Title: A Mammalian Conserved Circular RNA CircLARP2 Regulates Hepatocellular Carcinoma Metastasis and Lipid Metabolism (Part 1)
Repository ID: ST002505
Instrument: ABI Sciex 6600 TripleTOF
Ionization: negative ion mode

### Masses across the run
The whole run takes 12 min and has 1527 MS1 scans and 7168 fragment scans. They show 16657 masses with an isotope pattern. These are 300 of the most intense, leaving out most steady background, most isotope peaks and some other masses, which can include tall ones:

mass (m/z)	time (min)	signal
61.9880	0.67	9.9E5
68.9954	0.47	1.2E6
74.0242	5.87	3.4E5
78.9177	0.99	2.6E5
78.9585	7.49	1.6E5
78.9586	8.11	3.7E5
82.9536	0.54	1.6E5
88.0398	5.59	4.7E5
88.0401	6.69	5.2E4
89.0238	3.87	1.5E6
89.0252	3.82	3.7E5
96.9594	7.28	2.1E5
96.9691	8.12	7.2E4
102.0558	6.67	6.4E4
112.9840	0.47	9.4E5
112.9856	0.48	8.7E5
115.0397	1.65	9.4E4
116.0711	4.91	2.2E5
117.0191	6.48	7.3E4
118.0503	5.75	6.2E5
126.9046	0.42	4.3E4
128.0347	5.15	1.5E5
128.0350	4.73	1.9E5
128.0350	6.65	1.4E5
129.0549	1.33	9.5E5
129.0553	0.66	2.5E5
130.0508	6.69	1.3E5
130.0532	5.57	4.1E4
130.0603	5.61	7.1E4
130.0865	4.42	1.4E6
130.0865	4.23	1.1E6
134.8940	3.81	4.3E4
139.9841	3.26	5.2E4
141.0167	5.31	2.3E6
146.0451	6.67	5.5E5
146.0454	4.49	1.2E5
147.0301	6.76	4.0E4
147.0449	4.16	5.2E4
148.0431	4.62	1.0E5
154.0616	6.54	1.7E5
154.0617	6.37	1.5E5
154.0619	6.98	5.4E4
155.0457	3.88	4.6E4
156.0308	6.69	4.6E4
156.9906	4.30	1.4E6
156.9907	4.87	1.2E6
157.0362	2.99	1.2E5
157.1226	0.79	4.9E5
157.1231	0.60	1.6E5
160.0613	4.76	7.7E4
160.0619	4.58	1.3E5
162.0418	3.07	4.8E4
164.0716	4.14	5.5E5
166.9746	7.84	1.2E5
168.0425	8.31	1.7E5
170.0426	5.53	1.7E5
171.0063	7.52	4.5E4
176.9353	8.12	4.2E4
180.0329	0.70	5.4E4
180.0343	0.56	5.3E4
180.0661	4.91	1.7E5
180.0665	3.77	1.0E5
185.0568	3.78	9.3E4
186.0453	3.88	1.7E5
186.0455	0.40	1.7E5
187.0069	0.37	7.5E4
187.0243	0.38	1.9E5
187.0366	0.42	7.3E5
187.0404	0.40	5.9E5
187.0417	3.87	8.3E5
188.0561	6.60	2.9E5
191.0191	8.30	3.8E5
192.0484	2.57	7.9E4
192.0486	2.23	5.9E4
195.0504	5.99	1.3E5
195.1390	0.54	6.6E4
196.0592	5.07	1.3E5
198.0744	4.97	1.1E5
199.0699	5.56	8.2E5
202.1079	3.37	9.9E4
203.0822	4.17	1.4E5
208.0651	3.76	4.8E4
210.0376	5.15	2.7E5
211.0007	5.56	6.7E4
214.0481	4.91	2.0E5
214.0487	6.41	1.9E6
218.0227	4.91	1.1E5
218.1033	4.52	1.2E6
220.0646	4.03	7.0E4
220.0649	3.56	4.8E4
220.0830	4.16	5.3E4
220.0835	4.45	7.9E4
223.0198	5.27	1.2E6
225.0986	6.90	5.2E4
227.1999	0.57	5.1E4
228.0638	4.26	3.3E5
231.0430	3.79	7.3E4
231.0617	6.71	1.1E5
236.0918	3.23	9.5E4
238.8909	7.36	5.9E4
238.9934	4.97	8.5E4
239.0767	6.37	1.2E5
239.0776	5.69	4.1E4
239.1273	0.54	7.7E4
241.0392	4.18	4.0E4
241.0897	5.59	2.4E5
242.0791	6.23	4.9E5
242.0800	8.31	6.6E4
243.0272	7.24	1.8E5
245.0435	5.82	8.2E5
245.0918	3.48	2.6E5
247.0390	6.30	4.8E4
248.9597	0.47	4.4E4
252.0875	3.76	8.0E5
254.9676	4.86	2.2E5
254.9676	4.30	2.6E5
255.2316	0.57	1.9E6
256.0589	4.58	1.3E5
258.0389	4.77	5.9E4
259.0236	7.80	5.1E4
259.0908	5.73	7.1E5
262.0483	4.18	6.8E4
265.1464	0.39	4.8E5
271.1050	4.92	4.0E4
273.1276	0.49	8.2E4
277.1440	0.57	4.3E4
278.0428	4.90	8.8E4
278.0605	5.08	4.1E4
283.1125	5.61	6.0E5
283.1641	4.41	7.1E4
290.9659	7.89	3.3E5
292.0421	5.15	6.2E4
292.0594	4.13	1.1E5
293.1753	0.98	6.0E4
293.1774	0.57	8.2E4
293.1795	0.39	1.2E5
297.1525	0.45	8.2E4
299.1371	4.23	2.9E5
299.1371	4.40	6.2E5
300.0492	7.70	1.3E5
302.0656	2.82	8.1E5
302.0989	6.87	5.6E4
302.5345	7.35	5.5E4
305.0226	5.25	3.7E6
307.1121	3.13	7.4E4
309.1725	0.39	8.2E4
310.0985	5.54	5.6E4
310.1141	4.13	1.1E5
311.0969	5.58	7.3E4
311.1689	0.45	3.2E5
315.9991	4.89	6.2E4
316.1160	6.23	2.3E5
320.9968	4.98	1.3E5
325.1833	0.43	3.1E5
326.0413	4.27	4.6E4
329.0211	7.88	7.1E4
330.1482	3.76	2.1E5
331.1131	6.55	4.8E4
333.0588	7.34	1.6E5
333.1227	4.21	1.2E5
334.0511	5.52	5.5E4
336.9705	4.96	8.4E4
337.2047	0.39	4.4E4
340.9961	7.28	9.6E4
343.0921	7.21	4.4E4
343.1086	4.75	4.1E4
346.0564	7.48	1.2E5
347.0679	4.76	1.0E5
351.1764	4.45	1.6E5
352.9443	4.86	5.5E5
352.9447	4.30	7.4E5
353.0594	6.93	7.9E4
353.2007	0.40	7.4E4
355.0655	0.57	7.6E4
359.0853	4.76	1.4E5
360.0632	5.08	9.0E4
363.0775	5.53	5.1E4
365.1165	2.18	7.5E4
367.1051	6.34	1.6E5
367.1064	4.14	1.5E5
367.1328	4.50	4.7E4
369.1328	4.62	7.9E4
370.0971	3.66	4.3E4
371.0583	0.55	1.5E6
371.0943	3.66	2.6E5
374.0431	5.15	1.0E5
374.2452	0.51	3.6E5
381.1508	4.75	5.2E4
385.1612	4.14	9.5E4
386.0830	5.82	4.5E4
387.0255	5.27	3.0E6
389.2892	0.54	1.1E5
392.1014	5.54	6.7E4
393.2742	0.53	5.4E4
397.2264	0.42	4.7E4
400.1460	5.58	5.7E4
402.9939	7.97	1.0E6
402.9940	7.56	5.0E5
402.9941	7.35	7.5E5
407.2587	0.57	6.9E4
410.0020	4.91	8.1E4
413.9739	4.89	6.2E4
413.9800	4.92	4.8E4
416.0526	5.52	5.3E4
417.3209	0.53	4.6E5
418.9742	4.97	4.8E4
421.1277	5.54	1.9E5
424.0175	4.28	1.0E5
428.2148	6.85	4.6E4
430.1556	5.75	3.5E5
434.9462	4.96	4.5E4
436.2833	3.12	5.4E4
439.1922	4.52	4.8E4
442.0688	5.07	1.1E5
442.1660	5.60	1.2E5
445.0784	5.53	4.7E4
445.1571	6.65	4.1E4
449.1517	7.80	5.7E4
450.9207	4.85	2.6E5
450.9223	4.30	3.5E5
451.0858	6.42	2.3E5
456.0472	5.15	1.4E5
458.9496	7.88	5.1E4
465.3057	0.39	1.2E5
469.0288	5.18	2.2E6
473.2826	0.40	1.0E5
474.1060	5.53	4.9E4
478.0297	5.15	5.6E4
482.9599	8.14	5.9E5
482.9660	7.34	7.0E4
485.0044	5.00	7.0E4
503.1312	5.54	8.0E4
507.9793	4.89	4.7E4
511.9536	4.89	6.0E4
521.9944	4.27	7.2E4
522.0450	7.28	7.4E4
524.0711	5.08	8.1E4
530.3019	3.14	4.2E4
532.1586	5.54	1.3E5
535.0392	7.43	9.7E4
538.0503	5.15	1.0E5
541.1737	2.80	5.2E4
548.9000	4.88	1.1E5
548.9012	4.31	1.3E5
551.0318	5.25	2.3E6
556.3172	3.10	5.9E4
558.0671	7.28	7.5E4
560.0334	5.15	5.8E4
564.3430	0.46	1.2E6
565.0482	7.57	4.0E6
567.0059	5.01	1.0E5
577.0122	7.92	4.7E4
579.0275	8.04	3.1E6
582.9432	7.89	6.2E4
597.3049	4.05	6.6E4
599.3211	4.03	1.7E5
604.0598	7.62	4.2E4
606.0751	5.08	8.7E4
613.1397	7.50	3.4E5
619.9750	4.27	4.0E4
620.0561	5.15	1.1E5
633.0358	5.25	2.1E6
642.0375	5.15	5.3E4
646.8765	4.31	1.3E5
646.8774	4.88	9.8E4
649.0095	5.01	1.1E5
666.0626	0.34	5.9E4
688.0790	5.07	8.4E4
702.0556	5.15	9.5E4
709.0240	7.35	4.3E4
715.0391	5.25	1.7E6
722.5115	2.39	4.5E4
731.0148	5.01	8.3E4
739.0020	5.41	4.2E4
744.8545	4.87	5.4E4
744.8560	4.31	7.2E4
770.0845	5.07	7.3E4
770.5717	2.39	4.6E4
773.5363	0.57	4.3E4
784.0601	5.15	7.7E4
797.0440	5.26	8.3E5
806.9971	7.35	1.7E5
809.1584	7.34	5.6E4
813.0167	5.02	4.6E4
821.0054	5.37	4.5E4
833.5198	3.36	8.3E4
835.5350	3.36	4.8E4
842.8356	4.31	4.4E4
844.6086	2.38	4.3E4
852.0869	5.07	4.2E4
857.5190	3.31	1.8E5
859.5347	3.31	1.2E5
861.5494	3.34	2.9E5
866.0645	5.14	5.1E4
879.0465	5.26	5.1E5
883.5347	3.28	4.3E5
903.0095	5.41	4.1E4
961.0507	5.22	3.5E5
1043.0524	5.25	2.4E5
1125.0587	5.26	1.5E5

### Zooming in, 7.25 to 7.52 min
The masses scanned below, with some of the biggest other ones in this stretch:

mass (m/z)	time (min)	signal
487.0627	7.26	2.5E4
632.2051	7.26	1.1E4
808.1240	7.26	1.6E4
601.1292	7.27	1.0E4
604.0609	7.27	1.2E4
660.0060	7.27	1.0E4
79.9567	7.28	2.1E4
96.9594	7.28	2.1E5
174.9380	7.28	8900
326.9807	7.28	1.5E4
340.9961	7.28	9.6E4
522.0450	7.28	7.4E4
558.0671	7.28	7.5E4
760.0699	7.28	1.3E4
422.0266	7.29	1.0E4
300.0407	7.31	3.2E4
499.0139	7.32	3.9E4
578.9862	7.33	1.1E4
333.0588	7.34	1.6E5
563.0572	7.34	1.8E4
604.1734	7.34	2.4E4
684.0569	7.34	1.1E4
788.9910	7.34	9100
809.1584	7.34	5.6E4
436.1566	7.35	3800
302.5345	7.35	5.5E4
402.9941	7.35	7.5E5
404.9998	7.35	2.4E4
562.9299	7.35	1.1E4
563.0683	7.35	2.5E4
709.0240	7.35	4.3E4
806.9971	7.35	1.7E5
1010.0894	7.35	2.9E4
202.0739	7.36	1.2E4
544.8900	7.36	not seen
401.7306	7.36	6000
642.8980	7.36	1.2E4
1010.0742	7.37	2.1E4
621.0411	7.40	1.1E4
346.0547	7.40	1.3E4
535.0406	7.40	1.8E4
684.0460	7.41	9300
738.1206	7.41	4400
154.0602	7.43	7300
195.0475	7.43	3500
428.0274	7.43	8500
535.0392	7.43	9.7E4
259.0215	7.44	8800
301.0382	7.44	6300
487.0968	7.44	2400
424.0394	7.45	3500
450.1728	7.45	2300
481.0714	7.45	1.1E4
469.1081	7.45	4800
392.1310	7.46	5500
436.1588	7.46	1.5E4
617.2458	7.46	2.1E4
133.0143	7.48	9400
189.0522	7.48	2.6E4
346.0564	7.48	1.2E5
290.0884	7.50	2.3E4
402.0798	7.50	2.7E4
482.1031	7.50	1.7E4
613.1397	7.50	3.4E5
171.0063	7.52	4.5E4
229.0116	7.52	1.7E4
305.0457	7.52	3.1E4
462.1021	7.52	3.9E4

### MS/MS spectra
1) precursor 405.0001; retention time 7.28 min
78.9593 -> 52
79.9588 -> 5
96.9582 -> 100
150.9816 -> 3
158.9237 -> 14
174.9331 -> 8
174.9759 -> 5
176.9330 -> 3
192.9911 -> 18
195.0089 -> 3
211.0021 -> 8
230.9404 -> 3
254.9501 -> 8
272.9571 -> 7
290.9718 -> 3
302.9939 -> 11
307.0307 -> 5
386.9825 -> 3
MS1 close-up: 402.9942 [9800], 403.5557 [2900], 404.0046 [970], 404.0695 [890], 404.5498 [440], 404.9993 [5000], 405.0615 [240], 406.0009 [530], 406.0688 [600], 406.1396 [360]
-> Reads as inorganic or metal-containing ion.

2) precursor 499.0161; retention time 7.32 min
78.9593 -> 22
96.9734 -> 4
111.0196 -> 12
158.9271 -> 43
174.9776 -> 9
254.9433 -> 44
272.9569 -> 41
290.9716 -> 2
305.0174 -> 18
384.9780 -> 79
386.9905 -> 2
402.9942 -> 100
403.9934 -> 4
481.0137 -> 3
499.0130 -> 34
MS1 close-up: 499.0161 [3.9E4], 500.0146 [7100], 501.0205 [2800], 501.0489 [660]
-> Reads as inorganic or metal-containing ion.

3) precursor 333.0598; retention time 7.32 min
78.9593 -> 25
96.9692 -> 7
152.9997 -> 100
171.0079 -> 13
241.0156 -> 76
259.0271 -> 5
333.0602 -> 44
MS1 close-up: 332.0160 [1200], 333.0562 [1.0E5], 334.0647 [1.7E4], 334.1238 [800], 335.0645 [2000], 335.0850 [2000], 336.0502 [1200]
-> Precursor loses C6H10O5 to 171.0079. Ranked ion formulas (unconfirmed): C10H14N4O7P- 0.12. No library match.

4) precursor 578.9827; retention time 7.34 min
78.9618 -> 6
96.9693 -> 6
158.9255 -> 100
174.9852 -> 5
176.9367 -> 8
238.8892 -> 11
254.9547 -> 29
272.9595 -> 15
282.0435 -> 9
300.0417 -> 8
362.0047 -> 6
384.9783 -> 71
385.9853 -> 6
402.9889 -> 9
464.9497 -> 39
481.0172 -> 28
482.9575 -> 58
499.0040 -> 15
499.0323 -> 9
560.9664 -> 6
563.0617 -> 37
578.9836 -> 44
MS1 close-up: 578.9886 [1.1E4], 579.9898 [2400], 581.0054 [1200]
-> Reads as inorganic or metal-containing ion. This scan alone may not settle the call.

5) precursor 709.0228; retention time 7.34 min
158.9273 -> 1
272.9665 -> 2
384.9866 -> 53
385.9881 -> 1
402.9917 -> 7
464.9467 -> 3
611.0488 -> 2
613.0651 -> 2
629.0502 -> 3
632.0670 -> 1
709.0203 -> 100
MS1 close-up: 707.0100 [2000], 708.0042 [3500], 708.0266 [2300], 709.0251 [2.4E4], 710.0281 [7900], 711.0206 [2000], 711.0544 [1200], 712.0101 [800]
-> C18H24N4O20P3-; most likely C18H25N4O20P3 as [M-H]-. No structure assigned. Likely class: Pyrimidine nucleotides.
Possible structures for C18H25N4O20P3 [M-H]- (probability): O=c1ccn(C2OC(COP(=O)(O)OP(=O)(O)OP(=O)(O)OCC3OC(n4ccc(=O)[nH]c4=O)C(O)C3O)C(O)C2O)c(=O)[nH]1, p=28%; O=c1ccn(C2OC(COP(=O)(O)OC3C(COP(=O)(O)O)OC(n4ccc(=O)[nH]c4=O)C3O)C(OP(=O)(O)O)C2O)c(=O)[nH]1, p=15%; O=c1ccn(C2OC(COP(=O)(OCC3OC(n4ccc(=O)[nH]c4=O)C(O)C3O)OP(=O)(O)OP(=O)(O)O)C(O)C2O)c(=O)[nH]1, p=10%; O=c1ccn(C2OC(COP(=O)(O)OC3C(CO)OC(n4ccc(=O)[nH]c4=O)C3OP(=O)(O)OP(=O)(O)O)C(O)C2O)c(=O)[nH]1, p=6%; O=c1ccn(C2OC(COP(=O)(O)OP(=O)(O)OC3C(COP(=O)(O)O)OC(n4ccc(=O)[nH]c4=O)C3O)C(O)C2O)c(=O)[nH]1 (in silico), p=4%; something else, p=37%
Fragment ions: 629.0502: C18H23N4O17P2- (loss of HPO3); 709.0203: C18H24N4O20P3- (precursor)

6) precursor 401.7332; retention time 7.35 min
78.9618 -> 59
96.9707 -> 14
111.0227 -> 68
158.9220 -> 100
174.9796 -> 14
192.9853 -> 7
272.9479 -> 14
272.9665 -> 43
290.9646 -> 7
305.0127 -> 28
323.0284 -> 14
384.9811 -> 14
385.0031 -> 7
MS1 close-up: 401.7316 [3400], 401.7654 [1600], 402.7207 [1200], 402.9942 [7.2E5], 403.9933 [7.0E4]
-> Reads as inorganic or metal-containing ion.

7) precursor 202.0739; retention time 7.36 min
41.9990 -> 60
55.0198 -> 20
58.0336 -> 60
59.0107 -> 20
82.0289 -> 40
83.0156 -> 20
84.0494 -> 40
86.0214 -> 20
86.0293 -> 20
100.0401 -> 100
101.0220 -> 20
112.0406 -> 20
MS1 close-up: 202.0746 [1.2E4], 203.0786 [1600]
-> C8H12NO5-; most likely C8H13NO5 as [M-H]-. No structure assigned.
Fragment ions: 41.9990: CNO- (loss of C7H12O4); 55.0198: C3H3O- (loss of C5H9NO4); 82.0289: C4H4NO- (loss of C4H8O4); 100.0401: C4H6NO2- (loss of C4H6O3); 112.0406: C5H6NO2- (loss of C3H6O3)

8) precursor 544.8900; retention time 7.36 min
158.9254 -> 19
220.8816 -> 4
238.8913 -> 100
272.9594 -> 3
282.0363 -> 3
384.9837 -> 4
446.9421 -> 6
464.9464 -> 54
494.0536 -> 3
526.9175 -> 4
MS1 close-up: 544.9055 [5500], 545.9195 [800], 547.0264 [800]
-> Reads as inorganic or metal-containing ion.

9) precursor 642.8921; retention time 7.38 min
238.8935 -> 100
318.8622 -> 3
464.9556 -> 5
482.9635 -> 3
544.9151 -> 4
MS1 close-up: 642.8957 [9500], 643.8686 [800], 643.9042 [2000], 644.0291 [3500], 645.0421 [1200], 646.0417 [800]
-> Reads as inorganic or metal-containing ion.

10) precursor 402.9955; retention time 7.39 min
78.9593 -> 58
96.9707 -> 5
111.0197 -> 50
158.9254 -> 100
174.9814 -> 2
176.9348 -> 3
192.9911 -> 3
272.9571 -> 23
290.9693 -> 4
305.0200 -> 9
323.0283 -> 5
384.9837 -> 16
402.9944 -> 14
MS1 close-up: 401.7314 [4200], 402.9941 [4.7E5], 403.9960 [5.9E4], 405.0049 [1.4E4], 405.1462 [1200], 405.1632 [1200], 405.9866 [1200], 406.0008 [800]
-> Putatively Uridine 5'-diphosphate (C9H14N2O12P2, [M-H]-): O=c1ccn(C2OC(COP(=O)(O)OP(=O)(O)O)C(O)C2O)c(=O)[nH]1.
Fragment ions: 78.9593: O3P- metaphosphate; 96.9707: H2O4P- dihydrogen phosphate; 111.0197: C4H3N2O2- (*n1ccc(=O)[nH]c1=O); 192.9911: C5H6O6P-; 305.0200: C9H10N2O8P- (*P(=O)(O)OCC1OC(n2ccc(=O)[nH]c2=O)C(O)C1O); 323.0283: C9H12N2O9P- (*OP(=O)(O)OCC1OC(n2ccc(=O)[nH]c2=O)C(O)C1O); 384.9837: C9H11N2O11P2- (loss of H2O); 402.9944: C9H13N2O12P2- (precursor)

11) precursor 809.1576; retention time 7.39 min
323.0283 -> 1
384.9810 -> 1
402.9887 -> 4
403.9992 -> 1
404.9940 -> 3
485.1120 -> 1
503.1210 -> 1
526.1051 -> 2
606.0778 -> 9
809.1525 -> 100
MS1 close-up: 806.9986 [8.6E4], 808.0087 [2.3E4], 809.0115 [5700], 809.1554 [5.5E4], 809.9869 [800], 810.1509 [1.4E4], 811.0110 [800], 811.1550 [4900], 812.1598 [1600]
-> Tentative composition C25H39N4O22P2-.
Possible structures for C25H40N4O22P2 [M-H]- (probability): CC(=O)NC1C(OC2C(O)C(CO)OC(OP(=O)(O)OP(=O)(O)OCC3OC(n4ccc(=O)[nH]c4=O)C(O)C3O)C2NC(C)=O)OC(CO)C(O)C1O, p=24%; CC(=O)NC1C(OC2C(CO)OC(OP(=O)(O)OP(=O)(O)OCC3OC(n4ccc(=O)[nH]c4=O)C(O)C3O)C(NC(C)=O)C2O)OC(CO)C(O)C1O, p=18%; something else, p=58%

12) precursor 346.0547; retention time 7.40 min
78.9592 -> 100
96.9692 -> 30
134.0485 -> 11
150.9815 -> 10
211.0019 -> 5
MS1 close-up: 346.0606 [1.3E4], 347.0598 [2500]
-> C10H14N5O7P, seen as [M-H]-. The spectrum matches adenosine 5'-monophosphate, OC1C(O)C(COP(=O)(O)O)OC1n1cnc2c(N)ncnc21 (MSI level 2). Ambiguous: 3'-AMP (Nc1ncnc2c1ncn2C1OC(CO)C(OP(=O)(O)O)C1O) fits too.
Fragment ions: 78.9592: O3P-; 96.9692: H2O4P-

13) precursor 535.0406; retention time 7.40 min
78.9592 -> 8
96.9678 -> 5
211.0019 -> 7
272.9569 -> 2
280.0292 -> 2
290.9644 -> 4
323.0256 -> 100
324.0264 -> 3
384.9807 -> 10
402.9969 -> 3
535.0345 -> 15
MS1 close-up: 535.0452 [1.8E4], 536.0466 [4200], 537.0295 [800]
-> C14H21N2O16P2-; most likely C14H22N2O16P2 as [M-H]-. No structure assigned.
Fragment ions: 78.9592: O3P-; 535.0345: C14H21N2O16P2- (precursor)

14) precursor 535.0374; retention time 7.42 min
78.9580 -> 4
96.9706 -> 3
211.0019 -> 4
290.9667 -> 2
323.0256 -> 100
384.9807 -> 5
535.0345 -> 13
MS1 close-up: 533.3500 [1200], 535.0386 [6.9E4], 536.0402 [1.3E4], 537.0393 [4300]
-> C14H21N2O16P2-; most likely C14H22N2O16P2 as [M-H]-. No structure assigned.
Fragment ions: 78.9580: O3P-; 535.0345: C14H21N2O16P2- (precursor)

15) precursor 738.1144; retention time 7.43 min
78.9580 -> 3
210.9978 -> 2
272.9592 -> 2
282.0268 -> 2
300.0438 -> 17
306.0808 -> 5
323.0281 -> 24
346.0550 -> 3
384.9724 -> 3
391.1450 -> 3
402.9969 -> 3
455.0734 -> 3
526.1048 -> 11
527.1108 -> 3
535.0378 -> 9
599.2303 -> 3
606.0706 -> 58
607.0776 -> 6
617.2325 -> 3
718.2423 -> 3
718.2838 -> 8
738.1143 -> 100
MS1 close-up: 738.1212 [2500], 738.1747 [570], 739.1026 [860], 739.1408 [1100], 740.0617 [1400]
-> Tentative composition C22H34N3O21P2-. This scan alone may not settle the call.

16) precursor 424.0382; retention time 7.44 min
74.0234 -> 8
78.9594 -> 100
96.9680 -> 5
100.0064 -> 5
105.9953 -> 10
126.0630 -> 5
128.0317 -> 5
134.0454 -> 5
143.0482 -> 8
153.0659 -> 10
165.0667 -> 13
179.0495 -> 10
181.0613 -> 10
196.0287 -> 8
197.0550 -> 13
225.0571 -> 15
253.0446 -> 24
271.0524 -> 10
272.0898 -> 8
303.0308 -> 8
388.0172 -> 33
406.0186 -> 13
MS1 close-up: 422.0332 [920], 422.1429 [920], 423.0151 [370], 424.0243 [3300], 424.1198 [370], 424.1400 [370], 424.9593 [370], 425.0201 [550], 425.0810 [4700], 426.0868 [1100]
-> Precursor loses 2 H2O to 388.0172. Fragments with one fitting formula: 74.0234 C2H4NO2-. Ranked ion formulas (unconfirmed): C17H15ClN3O6S- 0.24. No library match.

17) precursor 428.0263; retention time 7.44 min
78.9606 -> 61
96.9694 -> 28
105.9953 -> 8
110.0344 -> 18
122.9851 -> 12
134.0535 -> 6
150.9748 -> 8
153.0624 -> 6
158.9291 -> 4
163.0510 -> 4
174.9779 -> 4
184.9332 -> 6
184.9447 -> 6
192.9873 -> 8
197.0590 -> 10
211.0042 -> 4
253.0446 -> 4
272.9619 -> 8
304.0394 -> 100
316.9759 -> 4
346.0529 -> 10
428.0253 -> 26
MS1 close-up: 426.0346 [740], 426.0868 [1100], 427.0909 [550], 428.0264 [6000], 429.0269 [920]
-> Ion formula C11H16N3O11P2-; adduct and structure open. This scan alone may not settle the call.

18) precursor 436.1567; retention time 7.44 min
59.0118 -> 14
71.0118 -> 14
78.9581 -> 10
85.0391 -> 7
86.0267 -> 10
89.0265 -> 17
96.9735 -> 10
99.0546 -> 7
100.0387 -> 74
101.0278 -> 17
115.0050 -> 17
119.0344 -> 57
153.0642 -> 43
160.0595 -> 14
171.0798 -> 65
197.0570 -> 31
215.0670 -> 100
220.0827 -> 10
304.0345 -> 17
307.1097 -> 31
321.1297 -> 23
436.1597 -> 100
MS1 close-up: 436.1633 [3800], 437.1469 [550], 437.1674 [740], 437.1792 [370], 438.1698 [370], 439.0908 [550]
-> C16H26N3O11-; most likely C16H27N3O11 as [M-H]-. No structure assigned.
Fragment ions: 115.0050: C4H3O4-; 119.0344: C4H7O4-; 197.0570: C8H9N2O4-; 215.0670: C8H11N2O5-; 220.0827: C8H14NO6-; 321.1297: C12H21N2O8- (loss of C4H5NO3); 436.1597: C16H26N3O11- (precursor)

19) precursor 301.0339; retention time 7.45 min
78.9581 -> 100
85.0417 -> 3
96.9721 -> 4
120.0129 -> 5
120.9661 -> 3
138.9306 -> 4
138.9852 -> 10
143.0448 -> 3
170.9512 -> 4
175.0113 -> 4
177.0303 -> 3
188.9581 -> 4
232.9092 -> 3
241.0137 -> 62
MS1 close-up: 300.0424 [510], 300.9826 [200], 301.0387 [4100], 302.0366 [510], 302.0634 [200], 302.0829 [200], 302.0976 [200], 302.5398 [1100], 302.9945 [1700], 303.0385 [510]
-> Tentative composition C8H14O10P-.
Fragment ions: 78.9581: O3P-; 241.0137: C6H10O8P- (loss of C2H4O2)

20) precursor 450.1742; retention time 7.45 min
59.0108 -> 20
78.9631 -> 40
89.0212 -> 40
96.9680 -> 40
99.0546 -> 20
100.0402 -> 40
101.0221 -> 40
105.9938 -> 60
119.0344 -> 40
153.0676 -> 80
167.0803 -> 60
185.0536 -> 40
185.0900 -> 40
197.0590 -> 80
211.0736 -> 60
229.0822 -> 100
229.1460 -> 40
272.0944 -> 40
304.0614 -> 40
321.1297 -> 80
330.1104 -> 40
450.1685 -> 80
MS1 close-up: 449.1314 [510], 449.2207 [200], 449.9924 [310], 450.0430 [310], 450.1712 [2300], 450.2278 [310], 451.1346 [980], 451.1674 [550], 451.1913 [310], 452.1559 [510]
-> C17H28N3O11-; most likely C17H29N3O11 as [M-H]-. No structure assigned. This scan alone may not settle the call.
Possible structures for C17H29N3O11 [M-H]- (probability): CC(=O)NC1C(OC(C)C(N)C(=O)NC(CCC(=O)O)C(=O)O)OC(CO)C(O)C1O (in silico), p=11%; something else, p=89%
Fragment ions: 100.0402: C4H6NO2-; 119.0344: C4H7O4-; 153.0676: C7H9N2O2-; 211.0736: C9H11N2O4-; 229.0822: C9H13N2O5-; 229.1460: C12H21O4-; 272.0944: C15H14NO4-; 304.0614: C6H14N3O11- (loss of C11H14); 321.1297: C12H21N2O8- (loss of C5H7NO3); 330.1104: C16H16N3O5-; 450.1685: C17H28N3O11- (precursor)

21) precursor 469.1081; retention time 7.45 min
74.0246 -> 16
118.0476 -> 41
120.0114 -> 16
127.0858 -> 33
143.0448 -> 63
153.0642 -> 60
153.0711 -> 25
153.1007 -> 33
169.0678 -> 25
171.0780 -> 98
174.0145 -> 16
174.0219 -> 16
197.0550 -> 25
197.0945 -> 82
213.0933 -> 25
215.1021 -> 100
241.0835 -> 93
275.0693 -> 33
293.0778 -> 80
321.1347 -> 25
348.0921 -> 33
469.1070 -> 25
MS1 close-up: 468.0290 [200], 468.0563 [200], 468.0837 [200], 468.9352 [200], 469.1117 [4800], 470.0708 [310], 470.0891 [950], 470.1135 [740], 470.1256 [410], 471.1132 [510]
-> Precursor loses C6H8O6 to 293.0778. Fragments with one fitting formula: 143.0448 C5H7N2O3-, 74.0246 C2H4NO2-. Commonly read as 74.0246 (glycinate), though other structures fit. No formula scored well. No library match.

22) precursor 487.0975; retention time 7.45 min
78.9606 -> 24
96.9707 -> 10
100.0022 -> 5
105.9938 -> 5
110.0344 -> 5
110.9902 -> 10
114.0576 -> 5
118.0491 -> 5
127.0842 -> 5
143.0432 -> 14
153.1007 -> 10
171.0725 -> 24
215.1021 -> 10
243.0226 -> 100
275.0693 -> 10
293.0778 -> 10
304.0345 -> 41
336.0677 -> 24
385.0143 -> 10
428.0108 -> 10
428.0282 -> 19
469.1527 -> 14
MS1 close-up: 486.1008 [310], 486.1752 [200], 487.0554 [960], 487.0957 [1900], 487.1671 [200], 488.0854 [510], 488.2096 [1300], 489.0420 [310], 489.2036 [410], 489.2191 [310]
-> Tentative composition C14H25N4O11P2-. This scan alone may not settle the call.

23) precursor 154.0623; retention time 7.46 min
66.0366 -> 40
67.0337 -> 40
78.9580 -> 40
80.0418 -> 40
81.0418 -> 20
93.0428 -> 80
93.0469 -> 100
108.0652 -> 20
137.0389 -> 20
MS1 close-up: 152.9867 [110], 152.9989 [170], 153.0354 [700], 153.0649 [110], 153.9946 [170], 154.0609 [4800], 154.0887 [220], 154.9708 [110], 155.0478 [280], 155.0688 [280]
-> [M-H]- of C6H9N3O2; best candidate, uncertain: histidine, NC(Cc1c[nH]cn1)C(=O)O. Much of the strong signal is not assigned to this ion.

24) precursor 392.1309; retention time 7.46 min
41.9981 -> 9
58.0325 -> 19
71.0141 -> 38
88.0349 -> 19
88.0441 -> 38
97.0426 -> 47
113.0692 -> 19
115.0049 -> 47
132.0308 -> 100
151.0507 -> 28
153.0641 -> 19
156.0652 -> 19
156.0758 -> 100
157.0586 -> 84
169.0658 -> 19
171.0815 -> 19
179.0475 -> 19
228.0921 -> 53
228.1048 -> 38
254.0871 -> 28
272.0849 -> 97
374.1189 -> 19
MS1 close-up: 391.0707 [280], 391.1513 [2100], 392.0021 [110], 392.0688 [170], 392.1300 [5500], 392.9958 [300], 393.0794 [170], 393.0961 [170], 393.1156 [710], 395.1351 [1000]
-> Precursor loses H2O to 374.1189. Fragments with one fitting formula: 71.0141 C3H3O2-. No formula scored well. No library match.

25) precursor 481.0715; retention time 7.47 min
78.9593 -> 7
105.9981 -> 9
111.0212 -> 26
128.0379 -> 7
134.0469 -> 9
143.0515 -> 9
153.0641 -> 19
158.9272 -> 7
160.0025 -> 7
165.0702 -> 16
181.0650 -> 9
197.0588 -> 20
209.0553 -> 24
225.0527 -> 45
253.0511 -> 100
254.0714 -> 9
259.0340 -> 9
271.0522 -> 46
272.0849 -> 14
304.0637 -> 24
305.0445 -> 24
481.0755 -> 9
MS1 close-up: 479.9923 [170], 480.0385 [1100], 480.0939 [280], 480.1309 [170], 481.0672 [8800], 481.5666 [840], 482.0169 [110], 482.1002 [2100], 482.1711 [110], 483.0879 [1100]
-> No formula scored well. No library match.

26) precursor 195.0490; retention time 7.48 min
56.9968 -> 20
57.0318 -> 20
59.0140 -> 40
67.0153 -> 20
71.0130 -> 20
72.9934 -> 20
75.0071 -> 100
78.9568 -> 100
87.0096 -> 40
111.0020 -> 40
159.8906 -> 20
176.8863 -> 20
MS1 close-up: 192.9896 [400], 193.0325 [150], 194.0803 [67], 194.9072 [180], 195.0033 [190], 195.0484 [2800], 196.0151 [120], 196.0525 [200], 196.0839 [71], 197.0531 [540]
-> Fragments with one fitting formula: 71.0130 C3H3O2-, 59.0140 C2H3O2-, 56.9968 C2HO2-. No formula scored well. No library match.

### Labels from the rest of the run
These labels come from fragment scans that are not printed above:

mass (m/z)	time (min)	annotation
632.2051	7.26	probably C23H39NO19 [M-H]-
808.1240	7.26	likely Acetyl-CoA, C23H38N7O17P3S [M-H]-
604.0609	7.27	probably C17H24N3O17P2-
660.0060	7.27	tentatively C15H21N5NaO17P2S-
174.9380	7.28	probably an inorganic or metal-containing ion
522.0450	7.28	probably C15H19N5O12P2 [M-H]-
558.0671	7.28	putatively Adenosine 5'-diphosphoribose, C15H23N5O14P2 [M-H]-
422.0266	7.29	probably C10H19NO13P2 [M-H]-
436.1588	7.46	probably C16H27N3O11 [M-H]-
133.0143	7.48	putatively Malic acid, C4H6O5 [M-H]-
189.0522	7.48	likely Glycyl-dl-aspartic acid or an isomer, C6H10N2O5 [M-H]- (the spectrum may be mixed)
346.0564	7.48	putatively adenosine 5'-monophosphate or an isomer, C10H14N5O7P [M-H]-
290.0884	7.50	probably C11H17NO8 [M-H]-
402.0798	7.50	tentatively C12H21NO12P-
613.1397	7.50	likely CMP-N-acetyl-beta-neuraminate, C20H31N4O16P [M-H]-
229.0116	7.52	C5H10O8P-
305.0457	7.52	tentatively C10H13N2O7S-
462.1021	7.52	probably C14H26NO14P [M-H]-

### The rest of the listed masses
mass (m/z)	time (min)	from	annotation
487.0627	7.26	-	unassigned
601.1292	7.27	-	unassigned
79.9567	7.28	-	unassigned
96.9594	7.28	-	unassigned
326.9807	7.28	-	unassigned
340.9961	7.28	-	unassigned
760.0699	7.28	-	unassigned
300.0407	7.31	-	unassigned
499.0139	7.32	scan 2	probably an inorganic or metal-containing ion
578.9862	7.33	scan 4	probably an inorganic or metal-containing ion
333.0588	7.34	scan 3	unassigned
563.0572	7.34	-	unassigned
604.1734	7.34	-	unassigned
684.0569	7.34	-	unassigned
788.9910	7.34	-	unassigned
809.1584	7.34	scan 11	tentatively C25H39N4O22P2-
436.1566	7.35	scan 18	probably C16H27N3O11 [M-H]-
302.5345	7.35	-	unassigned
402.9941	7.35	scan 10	putatively Uridine 5'-diphosphate, C9H14N2O12P2 [M-H]-
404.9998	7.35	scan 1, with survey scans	probably an isotope peak of 402.9941
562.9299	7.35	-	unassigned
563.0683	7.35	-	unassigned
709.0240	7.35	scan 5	probably C18H25N4O20P3 [M-H]-
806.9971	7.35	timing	probably [2M-H]- of the molecule that gives 402.9941 (putatively Uridine 5'-diphosphate)
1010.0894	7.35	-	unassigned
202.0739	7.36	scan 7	probably C8H13NO5 [M-H]-
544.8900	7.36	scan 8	probably an inorganic or metal-containing ion (not in the survey scan, so doubtful)
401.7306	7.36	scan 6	probably an inorganic or metal-containing ion
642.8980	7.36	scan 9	probably an inorganic or metal-containing ion
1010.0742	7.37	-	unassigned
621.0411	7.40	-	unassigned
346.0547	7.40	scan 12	putatively adenosine 5'-monophosphate or an isomer, C10H14N5O7P [M-H]-
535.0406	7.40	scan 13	probably C14H22N2O16P2 [M-H]-
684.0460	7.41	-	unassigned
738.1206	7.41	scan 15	tentatively C22H34N3O21P2-
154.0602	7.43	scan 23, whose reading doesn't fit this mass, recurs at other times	unassigned (perhaps background, or a peak's tail)
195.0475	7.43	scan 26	unassigned
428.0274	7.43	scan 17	probably C11H16N3O11P2-
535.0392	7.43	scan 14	probably C14H22N2O16P2 [M-H]-
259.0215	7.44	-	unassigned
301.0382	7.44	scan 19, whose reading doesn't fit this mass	unassigned
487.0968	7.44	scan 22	tentatively C14H25N4O11P2-
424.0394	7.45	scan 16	unassigned
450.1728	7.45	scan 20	probably C17H29N3O11 [M-H]-
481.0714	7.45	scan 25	unassigned
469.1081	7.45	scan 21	unassigned
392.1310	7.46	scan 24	unassigned
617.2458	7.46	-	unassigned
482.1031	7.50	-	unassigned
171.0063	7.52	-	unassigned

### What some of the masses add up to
- At 7.35 min, 2 masses probably come from one molecule, putatively Uridine 5'-diphosphate (C9H14N2O12P2): 402.9941 [M-H]- and 806.9971 [2M-H]-.